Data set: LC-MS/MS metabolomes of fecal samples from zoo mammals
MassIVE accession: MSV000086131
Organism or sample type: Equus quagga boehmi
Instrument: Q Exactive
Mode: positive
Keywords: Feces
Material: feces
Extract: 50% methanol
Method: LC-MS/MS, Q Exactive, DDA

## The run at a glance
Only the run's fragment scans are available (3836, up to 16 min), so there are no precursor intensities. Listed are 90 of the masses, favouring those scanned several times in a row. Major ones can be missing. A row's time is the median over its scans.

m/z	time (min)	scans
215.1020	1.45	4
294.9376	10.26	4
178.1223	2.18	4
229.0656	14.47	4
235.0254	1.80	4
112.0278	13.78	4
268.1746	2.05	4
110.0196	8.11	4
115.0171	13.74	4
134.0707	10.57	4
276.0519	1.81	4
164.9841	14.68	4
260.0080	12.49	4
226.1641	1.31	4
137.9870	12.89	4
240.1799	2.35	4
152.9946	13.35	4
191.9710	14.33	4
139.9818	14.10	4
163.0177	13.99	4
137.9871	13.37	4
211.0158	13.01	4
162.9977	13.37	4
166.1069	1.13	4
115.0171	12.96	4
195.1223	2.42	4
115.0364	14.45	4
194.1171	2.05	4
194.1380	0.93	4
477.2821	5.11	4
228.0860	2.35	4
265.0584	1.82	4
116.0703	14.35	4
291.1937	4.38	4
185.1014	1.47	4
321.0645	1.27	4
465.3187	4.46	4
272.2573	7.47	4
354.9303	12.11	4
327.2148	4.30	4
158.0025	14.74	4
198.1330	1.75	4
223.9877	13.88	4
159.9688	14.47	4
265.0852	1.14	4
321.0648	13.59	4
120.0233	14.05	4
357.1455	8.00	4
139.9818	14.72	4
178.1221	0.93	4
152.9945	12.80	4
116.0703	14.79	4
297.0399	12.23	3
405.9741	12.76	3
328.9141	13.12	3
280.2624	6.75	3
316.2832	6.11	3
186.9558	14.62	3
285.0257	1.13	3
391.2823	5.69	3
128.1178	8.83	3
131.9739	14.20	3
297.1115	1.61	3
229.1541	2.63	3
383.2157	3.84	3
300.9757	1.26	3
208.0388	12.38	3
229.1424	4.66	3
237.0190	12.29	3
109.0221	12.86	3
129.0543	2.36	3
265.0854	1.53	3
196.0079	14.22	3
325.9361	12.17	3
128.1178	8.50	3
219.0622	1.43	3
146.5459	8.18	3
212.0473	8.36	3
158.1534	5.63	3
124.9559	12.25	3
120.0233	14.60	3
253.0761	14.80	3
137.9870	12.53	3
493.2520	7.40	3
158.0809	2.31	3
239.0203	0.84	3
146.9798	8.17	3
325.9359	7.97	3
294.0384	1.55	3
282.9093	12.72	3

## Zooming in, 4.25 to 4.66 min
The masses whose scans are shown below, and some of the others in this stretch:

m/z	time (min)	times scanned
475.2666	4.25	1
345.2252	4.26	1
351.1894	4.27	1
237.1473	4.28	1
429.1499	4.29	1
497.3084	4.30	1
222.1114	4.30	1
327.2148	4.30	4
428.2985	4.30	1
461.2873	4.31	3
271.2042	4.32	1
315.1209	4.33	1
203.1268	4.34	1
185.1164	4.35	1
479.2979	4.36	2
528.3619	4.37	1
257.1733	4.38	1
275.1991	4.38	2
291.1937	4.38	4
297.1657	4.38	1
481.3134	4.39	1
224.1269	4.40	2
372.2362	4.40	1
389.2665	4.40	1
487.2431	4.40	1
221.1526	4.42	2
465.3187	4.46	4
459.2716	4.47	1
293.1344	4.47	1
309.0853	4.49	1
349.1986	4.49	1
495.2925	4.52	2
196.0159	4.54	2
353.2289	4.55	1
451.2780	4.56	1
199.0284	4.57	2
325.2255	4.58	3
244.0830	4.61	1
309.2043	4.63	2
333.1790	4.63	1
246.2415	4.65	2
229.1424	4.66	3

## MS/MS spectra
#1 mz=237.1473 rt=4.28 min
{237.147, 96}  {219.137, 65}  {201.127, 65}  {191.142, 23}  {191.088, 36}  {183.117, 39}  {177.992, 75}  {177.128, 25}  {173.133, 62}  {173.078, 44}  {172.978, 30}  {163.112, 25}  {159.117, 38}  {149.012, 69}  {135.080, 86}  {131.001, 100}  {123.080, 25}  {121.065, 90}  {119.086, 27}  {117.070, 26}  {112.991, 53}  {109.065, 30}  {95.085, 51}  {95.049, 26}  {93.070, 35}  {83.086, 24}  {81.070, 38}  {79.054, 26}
Ion formula probably C14H21O3+. Estimated probability 0.53.
Peaks: 237.147 C14H21O3+ (precursor); 219.137 C14H19O2+ (loss of H2O); 201.127 C14H17O+ (loss of 2 H2O); 191.142 C13H19O+ (loss of CH2O2); 183.117 C14H15+ (loss of 3 H2O); 177.128 C12H17O+ (loss of C2H4O2); 173.133 C13H17+ (loss of CH2O2 + H2O); 163.112 C11H15O+ (loss of C3H6O2); 159.117 C12H15+ (loss of C2H6O3); 135.080 C9H11O+ (loss of C5H10O2); 123.080 C8H11O+ (loss of C6H10O2); 121.065 C8H9O+ (loss of C6H12O2); 119.086 C9H11+ (loss of C5H10O3); 117.070 C9H9+ (loss of C5H12O3); 109.065 C7H9O+ (loss of C7H12O2); 95.085 C7H11+ (loss of C7H10O3); 95.049 C6H7O+ (loss of C8H14O2); 93.070 C7H9+ (loss of C7H12O3); 83.086 C6H11+ (loss of C8H10O3); 81.070 C6H9+ (loss of C8H12O3); 79.054 C6H7+ (loss of C8H14O3)

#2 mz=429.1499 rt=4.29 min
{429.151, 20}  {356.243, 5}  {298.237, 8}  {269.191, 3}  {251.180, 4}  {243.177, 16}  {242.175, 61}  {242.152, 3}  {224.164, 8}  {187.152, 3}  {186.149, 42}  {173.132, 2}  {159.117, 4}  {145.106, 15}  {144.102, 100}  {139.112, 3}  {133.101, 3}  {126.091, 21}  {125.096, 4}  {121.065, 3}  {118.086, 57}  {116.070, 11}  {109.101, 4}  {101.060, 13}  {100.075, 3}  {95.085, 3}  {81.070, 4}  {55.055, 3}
By mass alone: 144.102 C7H14NO2+, 126.091 C7H12NO+, 118.086 C5H12NO2+, 116.070 C5H10NO2+, 101.060 C5H9O2+. Tentative formulas, best first: C19H29N2O5S2+ 0.09. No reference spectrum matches.

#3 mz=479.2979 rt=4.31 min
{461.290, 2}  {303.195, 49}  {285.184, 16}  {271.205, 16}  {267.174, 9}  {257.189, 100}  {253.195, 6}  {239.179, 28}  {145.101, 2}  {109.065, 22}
Likely formula C27H42O7 ([M+H]+, ion C27H43O7+). Estimated probability 0.71.
Peaks: 303.195 C19H27O3+ (loss of C8H16O4); 285.184 C19H25O2+ (loss of C8H18O5); 271.205 C19H27O+; 257.189 C18H25O+; 253.195 C19H25+; 239.179 C18H23+; 109.065 C7H9O+

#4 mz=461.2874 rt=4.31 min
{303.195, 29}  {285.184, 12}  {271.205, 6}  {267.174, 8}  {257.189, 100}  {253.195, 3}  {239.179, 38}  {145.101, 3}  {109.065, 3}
Composition C27H41O6+; not identified further. Estimated probability 0.95. Class: Steroids and steroid derivatives.
Peaks: 303.195 C19H27O3+ (loss of C8H14O3); 285.184 C19H25O2+ (loss of C8H16O4); 271.205 C19H27O+ (loss of C8H14O5); 267.174 C19H23O+ (loss of C8H18O5); 257.189 C18H25O+; 239.179 C18H23+

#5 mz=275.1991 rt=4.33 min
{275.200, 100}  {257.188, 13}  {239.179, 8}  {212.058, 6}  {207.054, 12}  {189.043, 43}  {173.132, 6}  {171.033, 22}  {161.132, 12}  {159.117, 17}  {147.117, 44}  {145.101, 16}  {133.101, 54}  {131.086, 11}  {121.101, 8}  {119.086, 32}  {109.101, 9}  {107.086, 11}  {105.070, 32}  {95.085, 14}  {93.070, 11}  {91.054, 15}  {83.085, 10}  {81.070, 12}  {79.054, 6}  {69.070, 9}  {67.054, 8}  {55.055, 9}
Composition C18H27O2+; not identified further. Estimated probability 1.00.
Peaks: 275.200 C18H27O2+ (precursor); 239.179 C18H23+ (loss of 2 H2O); 173.132 C13H17+ (loss of C5H10O2); 161.132 C12H17+ (loss of C6H10O2); 159.117 C12H15+ (loss of C6H12O2); 147.117 C11H15+ (loss of C7H12O2); 145.101 C11H13+ (loss of C7H14O2); 133.101 C10H13+ (loss of C8H14O2); 131.086 C10H11+ (loss of C8H16O2); 121.101 C9H13+ (loss of C9H14O2); 119.086 C9H11+ (loss of C9H16O2); 109.101 C8H13+ (loss of C10H14O2); 107.086 C8H11+ (loss of C10H16O2); 105.070 C8H9+ (loss of C10H18O2); 95.085 C7H11+ (loss of C11H16O2); 93.070 C7H9+ (loss of C11H18O2); 91.054 C7H7+ (loss of C11H20O2); 83.085 C6H11+ (loss of C12H16O2); 81.070 C6H9+ (loss of C12H18O2); 79.054 C6H7+ (loss of C12H20O2); 69.070 C5H9+; 67.054 C5H7+; 55.055 C4H7+

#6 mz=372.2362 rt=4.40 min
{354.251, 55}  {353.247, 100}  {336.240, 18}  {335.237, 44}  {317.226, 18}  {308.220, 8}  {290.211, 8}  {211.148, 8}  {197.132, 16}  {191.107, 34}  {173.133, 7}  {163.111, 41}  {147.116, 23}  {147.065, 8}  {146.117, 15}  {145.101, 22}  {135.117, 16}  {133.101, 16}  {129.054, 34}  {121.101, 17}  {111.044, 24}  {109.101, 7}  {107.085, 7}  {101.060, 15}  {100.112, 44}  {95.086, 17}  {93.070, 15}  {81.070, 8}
Likely formula C19H33NO6 ([M+H]+, ion C19H34NO6+). This scan alone may not settle the call. Estimated probability 0.76.
Peaks: 290.211 C18H28NO2+; 211.148 C16H19+; 197.132 C15H17+; 191.107 C12H15O2+; 173.133 C13H17+; 163.111 C11H15O+; 147.116 C11H15+; 147.065 C6H11O4+; 146.117 C7H16NO2+; 145.101 C11H13+; 135.117 C10H15+; 133.101 C10H13+; 129.054 C6H9O3+; 121.101 C9H13+; 111.044 C6H7O2+; 109.101 C8H13+; 107.085 C8H11+; 101.060 C5H9O2+; 100.112 C6H14N+; 95.086 C7H11+; 93.070 C7H9+; 81.070 C6H9+

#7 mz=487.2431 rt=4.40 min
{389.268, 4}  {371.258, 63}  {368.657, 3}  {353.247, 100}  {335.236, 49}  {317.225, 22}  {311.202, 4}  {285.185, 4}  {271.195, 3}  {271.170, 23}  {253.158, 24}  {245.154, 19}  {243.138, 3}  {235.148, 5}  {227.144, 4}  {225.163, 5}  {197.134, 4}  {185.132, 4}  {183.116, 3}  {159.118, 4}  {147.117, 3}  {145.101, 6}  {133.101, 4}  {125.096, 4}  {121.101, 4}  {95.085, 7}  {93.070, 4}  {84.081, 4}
By mass alone: 145.101 C11H13+, 95.085 C7H11+. No formula scored well. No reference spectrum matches.

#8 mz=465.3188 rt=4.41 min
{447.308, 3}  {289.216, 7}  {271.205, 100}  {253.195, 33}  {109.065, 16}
Composition C27H45O6+; not identified further. Estimated probability 0.99.
Peaks: 289.216 C19H29O2+ (loss of C8H16O4); 271.205 C19H27O+ (loss of C8H18O5); 253.195 C19H25+; 109.065 C7H9O+

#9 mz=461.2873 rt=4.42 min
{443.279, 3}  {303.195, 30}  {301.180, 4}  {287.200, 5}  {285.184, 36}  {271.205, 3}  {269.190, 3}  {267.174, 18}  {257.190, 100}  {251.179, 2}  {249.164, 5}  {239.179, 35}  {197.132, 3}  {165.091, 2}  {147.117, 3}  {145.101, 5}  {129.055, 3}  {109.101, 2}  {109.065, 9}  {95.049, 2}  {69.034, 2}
Composition C27H41O6+; not identified further. Estimated probability 0.95.
Peaks: 303.195 C19H27O3+ (loss of C8H14O3); 287.200 C19H27O2+ (loss of C8H14O4); 285.184 C19H25O2+ (loss of C8H16O4); 267.174 C19H23O+ (loss of C8H18O5); 257.190 C18H25O+; 249.164 C19H21+; 239.179 C18H23+; 145.101 C11H13+; 109.065 C7H9O+

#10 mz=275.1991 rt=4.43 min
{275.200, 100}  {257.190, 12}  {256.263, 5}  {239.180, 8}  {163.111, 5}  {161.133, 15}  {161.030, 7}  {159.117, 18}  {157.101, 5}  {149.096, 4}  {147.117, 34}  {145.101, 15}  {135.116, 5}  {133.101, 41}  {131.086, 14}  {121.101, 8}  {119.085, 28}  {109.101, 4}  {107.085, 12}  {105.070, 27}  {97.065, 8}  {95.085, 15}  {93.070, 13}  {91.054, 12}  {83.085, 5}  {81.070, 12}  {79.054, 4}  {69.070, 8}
Composition C18H27O2+; not identified further. Estimated probability 1.00. Class: Fatty Acyls.
Peaks: 275.200 C18H27O2+ (precursor); 257.190 C18H25O+ (loss of H2O); 239.180 C18H23+ (loss of 2 H2O); 163.111 C11H15O+ (loss of C7H12O); 161.133 C12H17+ (loss of C6H10O2); 159.117 C12H15+ (loss of C6H12O2); 157.101 C12H13+ (loss of C6H14O2); 149.096 C10H13O+ (loss of C8H14O); 147.117 C11H15+ (loss of C7H12O2); 145.101 C11H13+ (loss of C7H14O2); 135.116 C10H15+ (loss of C8H12O2); 133.101 C10H13+ (loss of C8H14O2); 131.086 C10H11+ (loss of C8H16O2); 121.101 C9H13+ (loss of C9H14O2); 119.085 C9H11+ (loss of C9H16O2); 109.101 C8H13+ (loss of C10H14O2); 107.085 C8H11+ (loss of C10H16O2); 105.070 C8H9+ (loss of C10H18O2); 97.065 C6H9O+ (loss of C12H18O); 95.085 C7H11+ (loss of C11H16O2); 93.070 C7H9+ (loss of C11H18O2); 91.054 C7H7+ (loss of C11H20O2); 83.085 C6H11+ (loss of C12H16O2); 81.070 C6H9+ (loss of C12H18O2); 79.054 C6H7+ (loss of C12H20O2); 69.070 C5H9+

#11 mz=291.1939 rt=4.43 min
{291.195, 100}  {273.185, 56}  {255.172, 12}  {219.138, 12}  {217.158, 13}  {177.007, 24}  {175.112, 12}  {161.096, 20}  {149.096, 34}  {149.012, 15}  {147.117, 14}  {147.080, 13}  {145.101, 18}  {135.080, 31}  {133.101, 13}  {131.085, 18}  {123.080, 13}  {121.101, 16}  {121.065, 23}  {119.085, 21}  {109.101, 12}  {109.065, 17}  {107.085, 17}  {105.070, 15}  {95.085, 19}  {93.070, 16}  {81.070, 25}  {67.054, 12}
Composition C18H27O3+; not identified further. Estimated probability 1.00.
Peaks: 291.195 C18H27O3+ (precursor); 273.185 C18H25O2+ (loss of H2O); 219.138 C14H19O2+ (loss of C4H8O); 217.158 C15H21O+ (loss of C3H6O2); 175.112 C12H15O+ (loss of C6H12O2); 161.096 C11H13O+ (loss of C7H14O2); 149.096 C10H13O+ (loss of C8H14O2); 147.117 C11H15+ (loss of C7H12O3); 147.080 C10H11O+ (loss of C8H16O2); 145.101 C11H13+ (loss of C7H14O3); 135.080 C9H11O+ (loss of C9H16O2); 133.101 C10H13+ (loss of C8H14O3); 131.085 C10H11+ (loss of C8H16O3); 123.080 C8H11O+ (loss of C10H16O2); 121.101 C9H13+ (loss of C9H14O3); 121.065 C8H9O+ (loss of C10H18O2); 119.085 C9H11+ (loss of C9H16O3); 109.101 C8H13+ (loss of C10H14O3); 109.065 C7H9O+ (loss of C11H18O2); 107.085 C8H11+ (loss of C10H16O3); 105.070 C8H9+ (loss of C10H18O3); 95.085 C7H11+ (loss of C11H16O3); 93.070 C7H9+ (loss of C11H18O3); 81.070 C6H9+; 67.054 C5H7+

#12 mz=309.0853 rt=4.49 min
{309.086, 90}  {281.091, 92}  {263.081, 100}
Tentatively Flazin, O=C(O)c1cc2c([nH]c3ccccc32)c(-c2ccc(CO)o2)n1 (C17H12N2O4, [M+H]+). Estimated probability 0.69. Class: Harmala alkaloids.
Chance of each structure for C17H12N2O4 [M+H]+: Flazin, O=C(O)c1cc2c([nH]c3ccccc32)c(-c2ccc(CO)o2)n1 (0.69); none of these (0.31)
Peaks: 309.086 C17H13N2O4+ (precursor); 281.091 C16H13N2O3+ (loss of CO); 263.081 C16H11N2O2+ (loss of CH2O2)

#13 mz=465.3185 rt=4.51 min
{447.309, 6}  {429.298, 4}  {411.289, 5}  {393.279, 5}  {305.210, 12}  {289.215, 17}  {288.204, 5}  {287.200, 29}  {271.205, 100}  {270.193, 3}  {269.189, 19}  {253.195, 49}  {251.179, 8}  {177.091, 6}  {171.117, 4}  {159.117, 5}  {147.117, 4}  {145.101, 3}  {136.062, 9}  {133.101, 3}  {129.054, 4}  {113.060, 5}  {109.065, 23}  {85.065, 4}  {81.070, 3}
Composition C27H45O6+; not identified further. Estimated probability 0.99.
Peaks: 447.309 C27H43O5+ (loss of H2O); 411.289 C27H39O3+ (loss of 3 H2O); 393.279 C27H37O2+; 305.210 C19H29O3+ (loss of C8H16O3); 289.215 C19H29O2+ (loss of C8H16O4); 287.200 C19H27O2+ (loss of C8H18O4); 271.205 C19H27O+ (loss of C8H18O5); 253.195 C19H25+; 251.179 C19H23+; 177.091 C11H13O2+; 171.117 C13H15+; 159.117 C12H15+; 147.117 C11H15+; 113.060 C6H9O2+; 109.065 C7H9O+

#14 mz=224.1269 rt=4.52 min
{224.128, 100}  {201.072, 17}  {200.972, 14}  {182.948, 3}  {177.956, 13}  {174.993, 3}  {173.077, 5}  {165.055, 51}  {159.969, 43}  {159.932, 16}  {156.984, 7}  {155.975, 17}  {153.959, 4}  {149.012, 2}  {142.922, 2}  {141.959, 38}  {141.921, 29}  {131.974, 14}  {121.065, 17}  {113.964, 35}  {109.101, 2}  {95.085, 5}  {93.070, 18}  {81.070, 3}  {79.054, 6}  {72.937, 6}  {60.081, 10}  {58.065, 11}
Ion formula probably C12H18NO3+. This spectrum alone may not be enough to confirm it. Much of the strong signal is not assigned to this ion.

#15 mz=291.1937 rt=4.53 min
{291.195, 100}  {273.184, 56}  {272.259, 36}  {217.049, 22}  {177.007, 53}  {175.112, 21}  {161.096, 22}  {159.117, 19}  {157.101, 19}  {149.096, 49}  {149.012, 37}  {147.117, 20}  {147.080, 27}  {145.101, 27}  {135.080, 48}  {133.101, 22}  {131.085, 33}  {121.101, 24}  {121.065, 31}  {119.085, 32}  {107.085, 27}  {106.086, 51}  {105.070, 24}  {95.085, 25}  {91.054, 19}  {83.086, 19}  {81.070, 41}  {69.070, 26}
Composition C18H27O3+; not identified further. Estimated probability 1.00.
Peaks: 291.195 C18H27O3+ (precursor); 273.184 C18H25O2+ (loss of H2O); 175.112 C12H15O+ (loss of C6H12O2); 161.096 C11H13O+ (loss of C7H14O2); 159.117 C12H15+ (loss of C6H12O3); 157.101 C12H13+ (loss of C6H14O3); 149.096 C10H13O+ (loss of C8H14O2); 147.117 C11H15+ (loss of C7H12O3); 147.080 C10H11O+ (loss of C8H16O2); 145.101 C11H13+ (loss of C7H14O3); 135.080 C9H11O+ (loss of C9H16O2); 133.101 C10H13+ (loss of C8H14O3); 131.085 C10H11+ (loss of C8H16O3); 121.101 C9H13+ (loss of C9H14O3); 121.065 C8H9O+ (loss of C10H18O2); 119.085 C9H11+ (loss of C9H16O3); 107.085 C8H11+ (loss of C10H16O3); 105.070 C8H9+ (loss of C10H18O3); 95.085 C7H11+ (loss of C11H16O3); 91.054 C7H7+; 83.086 C6H11+; 81.070 C6H9+; 69.070 C5H9+

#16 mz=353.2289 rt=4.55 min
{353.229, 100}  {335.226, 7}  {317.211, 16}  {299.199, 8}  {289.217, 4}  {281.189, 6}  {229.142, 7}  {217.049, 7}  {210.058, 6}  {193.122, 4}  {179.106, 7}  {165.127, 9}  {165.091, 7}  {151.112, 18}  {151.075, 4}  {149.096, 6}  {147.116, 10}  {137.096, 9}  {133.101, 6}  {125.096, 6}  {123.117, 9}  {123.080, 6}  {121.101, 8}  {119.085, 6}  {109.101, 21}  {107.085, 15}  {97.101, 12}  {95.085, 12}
Ion formula probably C18H34NaO5+. Another ion of the same compound would help confirm this. Estimated probability 0.72.
Peaks: 353.229 C18H34NaO5+ (precursor); 193.122 C12H17O2+; 179.106 C11H15O2+; 165.127 C11H17O+; 165.091 C10H13O2+; 151.112 C10H15O+; 151.075 C9H11O2+; 149.096 C10H13O+; 147.116 C11H15+; 137.096 C9H13O+; 133.101 C10H13+; 125.096 C8H13O+; 123.117 C9H15+; 123.080 C8H11O+; 121.101 C9H13+; 119.085 C9H11+; 109.101 C8H13+; 107.085 C8H11+; 97.101 C7H13+; 95.085 C7H11+

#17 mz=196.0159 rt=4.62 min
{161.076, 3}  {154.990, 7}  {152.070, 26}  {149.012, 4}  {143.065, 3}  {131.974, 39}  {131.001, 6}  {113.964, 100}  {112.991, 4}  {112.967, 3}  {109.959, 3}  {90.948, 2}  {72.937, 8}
Likely iron adduct ion: FeC6H10N3O+. Estimated probability 0.86.

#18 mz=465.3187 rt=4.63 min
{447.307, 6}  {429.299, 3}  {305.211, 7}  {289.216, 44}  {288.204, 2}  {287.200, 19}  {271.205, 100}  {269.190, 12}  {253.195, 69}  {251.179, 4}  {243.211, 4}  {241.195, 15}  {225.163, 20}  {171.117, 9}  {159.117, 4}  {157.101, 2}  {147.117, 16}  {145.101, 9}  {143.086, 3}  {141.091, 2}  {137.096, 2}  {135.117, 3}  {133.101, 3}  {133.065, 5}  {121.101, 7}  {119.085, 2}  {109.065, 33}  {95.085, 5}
Composition C27H45O6+; not identified further. Estimated probability 0.99.
Peaks: 305.211 C19H29O3+ (loss of C8H16O3); 289.216 C19H29O2+ (loss of C8H16O4); 287.200 C19H27O2+ (loss of C8H18O4); 271.205 C19H27O+ (loss of C8H18O5); 253.195 C19H25+; 243.211 C18H27+; 241.195 C18H25+; 225.163 C17H21+; 171.117 C13H15+; 159.117 C12H15+; 147.117 C11H15+; 145.101 C11H13+; 133.065 C9H9O+; 121.101 C9H13+; 109.065 C7H9O+; 95.085 C7H11+

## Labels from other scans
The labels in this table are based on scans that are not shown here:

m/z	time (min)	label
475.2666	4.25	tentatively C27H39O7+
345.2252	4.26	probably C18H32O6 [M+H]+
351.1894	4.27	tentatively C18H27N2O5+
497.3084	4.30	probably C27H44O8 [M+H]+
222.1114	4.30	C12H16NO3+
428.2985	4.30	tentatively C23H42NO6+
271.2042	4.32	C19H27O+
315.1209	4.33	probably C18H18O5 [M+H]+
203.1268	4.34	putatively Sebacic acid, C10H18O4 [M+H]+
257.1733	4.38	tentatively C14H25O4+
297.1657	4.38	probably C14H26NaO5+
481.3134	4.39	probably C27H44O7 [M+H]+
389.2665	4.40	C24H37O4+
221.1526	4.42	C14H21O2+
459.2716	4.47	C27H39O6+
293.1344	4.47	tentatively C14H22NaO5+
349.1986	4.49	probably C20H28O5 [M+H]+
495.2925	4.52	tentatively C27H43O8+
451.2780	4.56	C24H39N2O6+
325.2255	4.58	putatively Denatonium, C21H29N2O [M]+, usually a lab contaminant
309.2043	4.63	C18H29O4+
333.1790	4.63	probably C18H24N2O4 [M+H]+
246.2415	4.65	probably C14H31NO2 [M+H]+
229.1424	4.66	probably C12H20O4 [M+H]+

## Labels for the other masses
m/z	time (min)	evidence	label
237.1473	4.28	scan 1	tentatively C14H21O3+
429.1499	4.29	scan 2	not assigned
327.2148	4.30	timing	probably [M+H-H2O]+ of the molecule that gives 345.2252 (C18H32O6)
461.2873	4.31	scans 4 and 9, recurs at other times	C27H41O6+ (perhaps background, or a peak's tail)
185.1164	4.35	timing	probably [M+H-H2O]+ of the molecule that gives 203.1268 (putatively Sebacic acid)
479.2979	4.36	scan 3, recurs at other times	probably C27H42O7 [M+H]+ (perhaps background, or a peak's tail)
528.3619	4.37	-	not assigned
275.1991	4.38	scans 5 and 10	C18H27O2+
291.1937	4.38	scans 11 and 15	C18H27O3+
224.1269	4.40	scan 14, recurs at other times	tentatively C12H18NO3+ (the spectrum may be mixed) (perhaps background, or a peak's tail)
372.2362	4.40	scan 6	probably C19H33NO6 [M+H]+
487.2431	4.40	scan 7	not assigned
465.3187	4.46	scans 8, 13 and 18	C27H45O6+
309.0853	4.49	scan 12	tentatively Flazin, C17H12N2O4 [M+H]+
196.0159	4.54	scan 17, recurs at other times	probably an iron adduct ion (perhaps background, or a peak's tail)
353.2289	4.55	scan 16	tentatively C18H34NaO5+
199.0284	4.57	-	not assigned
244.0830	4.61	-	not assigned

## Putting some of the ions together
- At 4.26 min, 2 masses probably come from one molecule, C18H32O6: 345.2252 [M+H]+ and 327.2148 [M+H-H2O]+.
- At 4.34 min, 2 masses probably come from one molecule, putatively Sebacic acid (C10H18O4): 203.1268 [M+H]+ and 185.1164 [M+H-H2O]+.